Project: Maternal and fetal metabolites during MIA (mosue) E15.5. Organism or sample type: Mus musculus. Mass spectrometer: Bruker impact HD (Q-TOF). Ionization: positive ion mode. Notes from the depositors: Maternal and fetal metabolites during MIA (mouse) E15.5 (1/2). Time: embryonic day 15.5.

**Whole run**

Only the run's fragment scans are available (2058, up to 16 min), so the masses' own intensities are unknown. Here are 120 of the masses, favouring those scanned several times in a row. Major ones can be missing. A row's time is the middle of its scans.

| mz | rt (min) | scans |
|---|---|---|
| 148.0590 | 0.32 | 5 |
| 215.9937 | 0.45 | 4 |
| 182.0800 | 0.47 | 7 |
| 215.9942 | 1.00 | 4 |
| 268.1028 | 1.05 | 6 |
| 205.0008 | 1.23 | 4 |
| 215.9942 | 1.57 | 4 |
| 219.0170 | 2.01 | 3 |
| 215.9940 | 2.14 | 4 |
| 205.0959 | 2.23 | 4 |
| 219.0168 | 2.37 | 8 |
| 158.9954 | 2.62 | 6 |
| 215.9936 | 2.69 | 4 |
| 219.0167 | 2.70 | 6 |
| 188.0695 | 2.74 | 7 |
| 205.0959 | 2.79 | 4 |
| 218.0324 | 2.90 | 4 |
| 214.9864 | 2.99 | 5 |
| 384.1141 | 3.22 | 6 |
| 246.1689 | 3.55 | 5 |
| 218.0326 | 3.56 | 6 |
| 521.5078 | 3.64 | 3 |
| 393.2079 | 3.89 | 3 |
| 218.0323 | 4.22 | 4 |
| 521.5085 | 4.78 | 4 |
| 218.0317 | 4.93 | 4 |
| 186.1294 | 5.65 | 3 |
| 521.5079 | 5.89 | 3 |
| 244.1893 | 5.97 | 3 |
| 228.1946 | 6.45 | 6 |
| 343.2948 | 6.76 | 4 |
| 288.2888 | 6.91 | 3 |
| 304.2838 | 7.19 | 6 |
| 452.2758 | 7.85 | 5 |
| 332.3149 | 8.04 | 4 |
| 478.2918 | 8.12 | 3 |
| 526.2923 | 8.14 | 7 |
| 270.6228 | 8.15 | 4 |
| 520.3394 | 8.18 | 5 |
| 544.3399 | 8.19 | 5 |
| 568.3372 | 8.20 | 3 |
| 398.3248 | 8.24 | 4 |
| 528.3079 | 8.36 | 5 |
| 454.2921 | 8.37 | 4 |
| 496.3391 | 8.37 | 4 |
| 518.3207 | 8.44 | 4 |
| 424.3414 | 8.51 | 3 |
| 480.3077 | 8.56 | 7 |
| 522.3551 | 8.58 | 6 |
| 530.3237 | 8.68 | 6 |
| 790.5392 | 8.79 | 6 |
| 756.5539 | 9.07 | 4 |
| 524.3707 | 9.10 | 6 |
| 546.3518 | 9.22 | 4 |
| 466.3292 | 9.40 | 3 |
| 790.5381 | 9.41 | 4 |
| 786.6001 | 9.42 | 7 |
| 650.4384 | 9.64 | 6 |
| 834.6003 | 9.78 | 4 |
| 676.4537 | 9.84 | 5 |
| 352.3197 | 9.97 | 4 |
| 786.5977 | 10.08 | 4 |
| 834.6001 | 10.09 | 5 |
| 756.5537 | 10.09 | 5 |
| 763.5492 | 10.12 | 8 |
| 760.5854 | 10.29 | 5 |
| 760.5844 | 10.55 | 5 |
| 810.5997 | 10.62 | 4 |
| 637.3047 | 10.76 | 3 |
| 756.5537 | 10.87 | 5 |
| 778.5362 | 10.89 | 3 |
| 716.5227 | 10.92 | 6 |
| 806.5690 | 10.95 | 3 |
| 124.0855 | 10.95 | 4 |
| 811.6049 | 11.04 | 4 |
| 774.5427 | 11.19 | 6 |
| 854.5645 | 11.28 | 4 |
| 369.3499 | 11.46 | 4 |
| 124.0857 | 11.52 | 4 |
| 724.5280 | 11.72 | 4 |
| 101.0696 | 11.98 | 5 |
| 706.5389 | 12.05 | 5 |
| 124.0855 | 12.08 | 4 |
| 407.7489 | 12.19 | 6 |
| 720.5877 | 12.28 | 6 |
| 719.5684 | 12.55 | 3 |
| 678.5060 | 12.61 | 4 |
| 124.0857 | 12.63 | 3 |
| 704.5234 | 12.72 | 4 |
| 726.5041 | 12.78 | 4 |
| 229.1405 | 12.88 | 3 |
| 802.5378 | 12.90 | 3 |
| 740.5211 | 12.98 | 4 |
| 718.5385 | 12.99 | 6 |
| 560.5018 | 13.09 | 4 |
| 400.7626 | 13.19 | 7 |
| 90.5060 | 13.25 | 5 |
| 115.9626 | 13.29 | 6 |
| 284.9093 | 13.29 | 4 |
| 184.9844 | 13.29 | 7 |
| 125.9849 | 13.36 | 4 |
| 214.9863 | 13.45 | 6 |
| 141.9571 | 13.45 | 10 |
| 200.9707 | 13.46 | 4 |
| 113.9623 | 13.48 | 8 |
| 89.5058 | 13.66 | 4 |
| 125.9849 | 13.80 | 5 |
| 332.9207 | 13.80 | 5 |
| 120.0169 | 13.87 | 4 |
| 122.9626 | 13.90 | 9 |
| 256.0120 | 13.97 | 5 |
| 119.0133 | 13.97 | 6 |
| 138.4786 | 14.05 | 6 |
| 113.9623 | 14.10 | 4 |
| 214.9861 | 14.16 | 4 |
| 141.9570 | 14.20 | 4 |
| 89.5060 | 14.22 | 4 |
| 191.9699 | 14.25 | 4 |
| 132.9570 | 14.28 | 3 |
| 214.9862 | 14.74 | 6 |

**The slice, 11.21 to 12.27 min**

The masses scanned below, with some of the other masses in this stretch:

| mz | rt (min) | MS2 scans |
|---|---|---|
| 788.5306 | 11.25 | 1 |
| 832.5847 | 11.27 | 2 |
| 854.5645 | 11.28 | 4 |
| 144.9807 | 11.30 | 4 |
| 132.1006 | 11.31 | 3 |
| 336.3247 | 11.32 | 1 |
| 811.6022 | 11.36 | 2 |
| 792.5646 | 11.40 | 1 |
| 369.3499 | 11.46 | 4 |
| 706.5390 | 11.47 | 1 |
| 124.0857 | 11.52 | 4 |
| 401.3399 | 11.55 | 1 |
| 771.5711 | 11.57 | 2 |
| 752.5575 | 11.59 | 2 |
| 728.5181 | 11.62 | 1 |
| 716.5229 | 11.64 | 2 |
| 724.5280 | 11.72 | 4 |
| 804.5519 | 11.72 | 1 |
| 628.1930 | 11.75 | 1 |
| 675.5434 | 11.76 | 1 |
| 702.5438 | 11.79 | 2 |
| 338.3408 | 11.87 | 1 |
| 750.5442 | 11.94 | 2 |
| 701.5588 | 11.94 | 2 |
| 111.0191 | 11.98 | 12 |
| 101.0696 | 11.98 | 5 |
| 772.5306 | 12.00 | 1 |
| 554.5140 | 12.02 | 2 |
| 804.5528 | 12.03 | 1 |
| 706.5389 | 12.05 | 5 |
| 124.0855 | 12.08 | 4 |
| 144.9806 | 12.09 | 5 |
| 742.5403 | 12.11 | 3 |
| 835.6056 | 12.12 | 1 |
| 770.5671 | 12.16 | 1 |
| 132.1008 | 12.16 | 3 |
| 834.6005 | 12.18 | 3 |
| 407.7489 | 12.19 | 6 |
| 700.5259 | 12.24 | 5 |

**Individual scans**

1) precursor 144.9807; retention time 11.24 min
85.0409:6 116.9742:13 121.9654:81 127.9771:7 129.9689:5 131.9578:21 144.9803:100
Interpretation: Ion formula probably C2H7ClO3P+. A better scan would help confirm this. Some main peaks are unassigned, so the spectrum may be mixed.

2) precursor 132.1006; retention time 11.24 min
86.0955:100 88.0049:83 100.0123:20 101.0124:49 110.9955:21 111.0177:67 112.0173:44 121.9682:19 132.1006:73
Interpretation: Precursor loses CH2O2 to 86.0955. Formula: undetermined. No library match.

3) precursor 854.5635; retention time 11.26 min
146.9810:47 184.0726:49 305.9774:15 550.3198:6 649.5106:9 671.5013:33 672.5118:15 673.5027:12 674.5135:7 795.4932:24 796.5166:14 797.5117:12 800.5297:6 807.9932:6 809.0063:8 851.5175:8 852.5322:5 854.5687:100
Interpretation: Ion formula probably C48H82NNaO8P+.
Fragment ions: m/z 854.5687 precursor; m/z 796.5166 C45H76NNaO7P+; m/z 795.4932 C45H73NaO8P+; m/z 550.3198 C32H48NaO4P+•; m/z 146.9810 C2H5NaO4P+

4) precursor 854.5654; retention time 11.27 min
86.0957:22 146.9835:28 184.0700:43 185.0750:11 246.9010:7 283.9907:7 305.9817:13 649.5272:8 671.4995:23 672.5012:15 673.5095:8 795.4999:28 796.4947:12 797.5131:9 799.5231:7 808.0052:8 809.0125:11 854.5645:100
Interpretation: Ion formula probably C48H82NNaO8P+. Class: Glycerophospholipids.
Fragment ions: m/z 854.5645 precursor; m/z 796.4947 C45H74NaO8P+•; m/z 283.9907 C8H8NNaO7P+; m/z 146.9835 C4H4O4P+; m/z 86.0957 C5H12N+

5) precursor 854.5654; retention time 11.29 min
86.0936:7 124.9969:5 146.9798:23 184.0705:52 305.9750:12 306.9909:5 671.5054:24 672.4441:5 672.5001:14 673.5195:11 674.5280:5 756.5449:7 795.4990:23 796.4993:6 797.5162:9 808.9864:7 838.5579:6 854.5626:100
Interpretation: Ion formula probably C48H82NNaO8P+.

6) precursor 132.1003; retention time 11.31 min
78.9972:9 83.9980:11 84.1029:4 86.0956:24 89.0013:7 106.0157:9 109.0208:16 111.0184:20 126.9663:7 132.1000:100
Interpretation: Precursor loses CH2O2 to 86.0956. Formula: undetermined. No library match.

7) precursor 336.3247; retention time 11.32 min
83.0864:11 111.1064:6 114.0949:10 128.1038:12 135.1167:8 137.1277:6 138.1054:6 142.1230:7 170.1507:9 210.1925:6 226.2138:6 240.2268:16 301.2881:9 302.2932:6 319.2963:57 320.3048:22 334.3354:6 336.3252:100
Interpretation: Ion formula probably C22H42NO+.
Fragment ions: m/z 336.3252 precursor; m/z 319.2963 C22H39O+; m/z 301.2881 C22H37+; m/z 142.1230 C8H16NO+; m/z 135.1167 C10H15+

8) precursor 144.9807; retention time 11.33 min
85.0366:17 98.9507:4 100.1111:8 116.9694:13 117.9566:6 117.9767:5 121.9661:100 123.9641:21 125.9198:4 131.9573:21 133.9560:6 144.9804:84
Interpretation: Likely inorganic or metal-containing ion.

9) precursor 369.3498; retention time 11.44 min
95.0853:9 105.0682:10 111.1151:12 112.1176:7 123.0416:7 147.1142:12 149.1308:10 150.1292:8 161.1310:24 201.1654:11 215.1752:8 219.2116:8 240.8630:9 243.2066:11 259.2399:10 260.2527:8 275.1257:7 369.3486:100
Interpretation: Tentatively Cholesterol, CC(C)CCCC(C)C1CCC2C3CC=C4CC(O)CCC4(C)C3CCC12C or a related isomer (C27H46O, [M+H-H2O]+).

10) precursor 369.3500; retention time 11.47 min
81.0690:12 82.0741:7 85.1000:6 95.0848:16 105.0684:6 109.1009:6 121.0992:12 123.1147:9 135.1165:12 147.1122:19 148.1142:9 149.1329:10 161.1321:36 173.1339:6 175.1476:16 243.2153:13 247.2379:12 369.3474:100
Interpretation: Composition C27H45+; not identified further.

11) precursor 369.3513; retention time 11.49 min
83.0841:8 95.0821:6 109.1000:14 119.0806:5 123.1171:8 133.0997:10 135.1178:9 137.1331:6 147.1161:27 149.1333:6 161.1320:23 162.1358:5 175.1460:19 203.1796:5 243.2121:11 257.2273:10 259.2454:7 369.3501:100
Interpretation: Composition C27H45+; not identified further. A better scan would help confirm this.
Possible structures (probability): CC(C)CCCC(C)C1CCC2C3C=CC4=CCCCC4(C)C3CCC12C as [M+H]+ 0.06; Cholesterol, CC(C)CCCC(C)C1CCC2C3CC=C4CC(O)CCC4(C)C3CCC12C as [M+H-H2O]+ 0.05; Cholesta-3,5-diene, CC(C)CCCC(C)C1CCC2C3CC=C4C=CCCC4(C)C3CCC12C as [M+H]+ 0.04; none of these 0.85
Fragment ions: m/z 369.3501 precursor; m/z 203.1796 C15H23+; m/z 161.1320 C12H17+; m/z 147.1161 C11H15+; m/z 133.0997 C10H13+; m/z 123.1171 C9H15+; m/z 109.1000 C8H13+; m/z 83.0841 C6H11+

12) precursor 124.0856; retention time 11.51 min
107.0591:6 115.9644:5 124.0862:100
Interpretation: C6H10N3+; most likely C6H9N3 as [M+H]+. No structure assigned.
Possible structures for C6H9N3 [M+H]+ (probability): 2-amino-4,6-dimethylpyrimidine, Cc1cc(C)nc(N)n1 0.13; benzene-1,3,5-triamine, Nc1cc(N)cc(N)c1 0.04; 2,5-dimethylpyrimidin-4-amine, Cc1ncc(C)c(N)n1 0.04; none of these 0.79
Fragment ions: m/z 124.0862 precursor; m/z 107.0591 C6H7N2+

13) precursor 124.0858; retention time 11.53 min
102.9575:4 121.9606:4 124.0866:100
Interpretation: Ion formula probably C6H10N3+. A better scan would help confirm this.

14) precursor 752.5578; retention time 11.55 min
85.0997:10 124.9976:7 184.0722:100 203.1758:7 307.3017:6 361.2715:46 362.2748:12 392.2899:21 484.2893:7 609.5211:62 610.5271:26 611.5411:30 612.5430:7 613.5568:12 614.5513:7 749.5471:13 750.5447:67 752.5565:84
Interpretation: Ion formula probably C43H79NO7P+.
Fragment ions: m/z 752.5565 precursor; m/z 614.5513 C40H72NO3+; m/z 613.5568 C41H73O3+; m/z 611.5411 C41H71O3+; m/z 392.2899 C20H43NO4P+; m/z 361.2715 C23H37O3+; m/z 184.0722 C5H15NO4P+; m/z 85.0997 C6H13+

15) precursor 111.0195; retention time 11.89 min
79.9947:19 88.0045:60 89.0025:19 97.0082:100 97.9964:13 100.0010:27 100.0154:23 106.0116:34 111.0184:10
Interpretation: Ion formula probably C2H8O3P+. A better scan would help confirm this. Some main peaks are unassigned, so the spectrum may be mixed.

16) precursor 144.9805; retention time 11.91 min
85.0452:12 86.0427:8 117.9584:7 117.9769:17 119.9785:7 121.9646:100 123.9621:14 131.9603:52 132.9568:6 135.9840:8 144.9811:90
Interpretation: Likely inorganic or metal-containing ion.

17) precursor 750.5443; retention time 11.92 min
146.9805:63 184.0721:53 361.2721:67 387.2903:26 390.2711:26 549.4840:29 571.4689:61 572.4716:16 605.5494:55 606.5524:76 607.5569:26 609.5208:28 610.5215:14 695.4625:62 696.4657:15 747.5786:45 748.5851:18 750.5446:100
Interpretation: Ion formula probably C43H77NO7P+. A better scan would help confirm this.
Fragment ions: m/z 750.5446 precursor; m/z 609.5208 C41H69O3+; m/z 605.5494 C39H73O4+; m/z 571.4689 C37H63O4+; m/z 549.4840 C35H65O4+; m/z 361.2721 C23H37O3+; m/z 184.0721 C5H15NO4P+

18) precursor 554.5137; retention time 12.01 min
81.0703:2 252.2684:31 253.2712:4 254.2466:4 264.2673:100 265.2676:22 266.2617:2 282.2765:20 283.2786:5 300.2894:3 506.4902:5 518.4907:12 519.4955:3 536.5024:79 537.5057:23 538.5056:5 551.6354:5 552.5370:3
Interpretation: Tentatively the lipid Cer 34:1;O3 (C34H67NO4, [M+H]+).
Fragment ions: m/z 536.5024 C34H66NO3+; m/z 518.4907 C34H64NO2+; m/z 506.4902 C33H64NO2+; m/z 282.2765 C18H36NO+; m/z 264.2673 C18H34N+; m/z 254.2466 C16H32NO+; m/z 252.2684 C17H34N+

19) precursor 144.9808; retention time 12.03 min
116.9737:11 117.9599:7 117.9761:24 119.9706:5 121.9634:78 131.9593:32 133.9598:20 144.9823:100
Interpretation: Likely inorganic or metal-containing ion.

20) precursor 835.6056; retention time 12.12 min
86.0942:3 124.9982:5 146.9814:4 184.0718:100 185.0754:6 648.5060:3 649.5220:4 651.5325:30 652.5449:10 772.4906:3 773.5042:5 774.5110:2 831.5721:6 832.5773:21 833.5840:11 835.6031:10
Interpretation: Probably PC 40:6, C48H84NO8P, as [M+H]+. What was isolated is the M+1 isotope of that ion.

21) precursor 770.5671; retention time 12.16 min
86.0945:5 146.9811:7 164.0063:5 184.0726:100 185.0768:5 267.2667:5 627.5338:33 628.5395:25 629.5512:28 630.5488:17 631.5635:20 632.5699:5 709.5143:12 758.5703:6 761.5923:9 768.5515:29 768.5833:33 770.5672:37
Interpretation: Ion formula probably C43H81NO8P+. Class: Glycerophospholipids.
Fragment ions: m/z 770.5672 precursor; m/z 709.5143 C41H74O7P+; m/z 631.5635 C41H75O4+; m/z 629.5512 C41H73O4+; m/z 628.5395 C37H75NO4P+; m/z 627.5338 C41H71O4+; m/z 267.2667 C18H35O+; m/z 184.0726 C5H15NO4P+

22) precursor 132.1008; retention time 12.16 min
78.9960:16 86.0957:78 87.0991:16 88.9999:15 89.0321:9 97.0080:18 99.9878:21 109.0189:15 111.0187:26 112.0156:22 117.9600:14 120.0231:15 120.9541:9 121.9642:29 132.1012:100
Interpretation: Composition C6H14NO2+; not identified further. A better scan would help confirm this. Some main peaks are unassigned, so the spectrum may be mixed.

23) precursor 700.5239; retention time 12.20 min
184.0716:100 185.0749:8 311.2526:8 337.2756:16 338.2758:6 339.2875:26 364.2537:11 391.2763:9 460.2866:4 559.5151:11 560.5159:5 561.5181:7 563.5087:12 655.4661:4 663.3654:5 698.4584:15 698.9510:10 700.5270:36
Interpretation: Ion formula probably C39H75NO7P+.
Fragment ions: m/z 700.5270 precursor; m/z 561.5181 C37H69O3+; m/z 339.2875 C21H39O3+; m/z 337.2756 C24H35N+•; m/z 184.0716 C5H15NO4P+

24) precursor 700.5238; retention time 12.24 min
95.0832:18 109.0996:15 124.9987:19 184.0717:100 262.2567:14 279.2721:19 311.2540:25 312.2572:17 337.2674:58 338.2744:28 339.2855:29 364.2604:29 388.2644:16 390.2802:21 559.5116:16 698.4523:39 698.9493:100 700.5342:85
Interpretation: Ion formula probably C39H75NO7P+. A better scan would help confirm this.

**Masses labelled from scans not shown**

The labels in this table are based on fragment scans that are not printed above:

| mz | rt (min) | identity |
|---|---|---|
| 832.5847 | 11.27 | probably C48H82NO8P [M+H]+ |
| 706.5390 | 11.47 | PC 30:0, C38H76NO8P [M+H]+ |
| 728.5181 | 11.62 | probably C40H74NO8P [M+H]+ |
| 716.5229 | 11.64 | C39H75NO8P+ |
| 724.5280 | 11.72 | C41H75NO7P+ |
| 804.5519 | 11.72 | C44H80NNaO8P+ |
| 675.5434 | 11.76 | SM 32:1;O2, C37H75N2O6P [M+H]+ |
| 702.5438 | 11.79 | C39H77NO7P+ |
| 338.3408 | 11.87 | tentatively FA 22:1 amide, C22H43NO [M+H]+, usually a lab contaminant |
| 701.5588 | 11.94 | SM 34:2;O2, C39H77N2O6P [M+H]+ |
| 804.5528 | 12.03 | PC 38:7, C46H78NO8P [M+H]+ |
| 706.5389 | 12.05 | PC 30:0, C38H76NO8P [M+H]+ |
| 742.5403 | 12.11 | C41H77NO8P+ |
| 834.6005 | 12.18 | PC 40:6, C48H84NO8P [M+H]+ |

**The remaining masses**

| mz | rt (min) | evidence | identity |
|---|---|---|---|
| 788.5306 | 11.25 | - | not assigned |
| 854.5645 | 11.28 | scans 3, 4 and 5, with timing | probably [M+Na]+ of the molecule that gives 832.5847 (C48H82NO8P) |
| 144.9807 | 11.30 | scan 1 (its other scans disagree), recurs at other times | tentatively C2H7ClO3P+ (the spectrum may be mixed) (perhaps background, or a peak's tail) |
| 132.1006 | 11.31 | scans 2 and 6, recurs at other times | not assigned (perhaps background, or a peak's tail) |
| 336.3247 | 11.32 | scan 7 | tentatively C22H42NO+ |
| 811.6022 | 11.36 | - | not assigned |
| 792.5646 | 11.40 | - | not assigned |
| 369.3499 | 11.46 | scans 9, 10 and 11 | tentatively Cholesterol or an isomer, C27H46O [M+H-H2O]+ |
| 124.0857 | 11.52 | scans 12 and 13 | probably C6H9N3 [M+H]+ |
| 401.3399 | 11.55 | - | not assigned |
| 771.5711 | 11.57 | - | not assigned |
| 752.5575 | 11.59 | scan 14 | tentatively C43H79NO7P+ |
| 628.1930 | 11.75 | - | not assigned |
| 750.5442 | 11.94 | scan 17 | tentatively C43H77NO7P+ |
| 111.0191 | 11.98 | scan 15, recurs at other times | tentatively C2H8O3P+ (the spectrum may be mixed) (perhaps background, or a peak's tail) |
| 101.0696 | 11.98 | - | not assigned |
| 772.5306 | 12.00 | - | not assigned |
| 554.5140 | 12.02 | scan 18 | tentatively Cer 34:1;O3, C34H67NO4 [M+H]+ |
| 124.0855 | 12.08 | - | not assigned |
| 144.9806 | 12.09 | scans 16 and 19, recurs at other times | probably an inorganic or metal-containing ion (perhaps background, or a peak's tail) |
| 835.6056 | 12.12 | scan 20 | perhaps an isotope peak of C48H85NO8P+ |
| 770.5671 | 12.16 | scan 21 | tentatively C43H81NO8P+ |
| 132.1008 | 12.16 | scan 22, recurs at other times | probably C6H14NO2+ (the spectrum may be mixed) (perhaps background, or a peak's tail) |
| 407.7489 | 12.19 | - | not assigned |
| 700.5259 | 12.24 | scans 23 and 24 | tentatively C39H75NO7P+ |

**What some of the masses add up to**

- At 11.27 min, 2 masses probably come from one molecule, C48H82NO8P: 832.5847 [M+H]+ and 854.5645 [M+Na]+.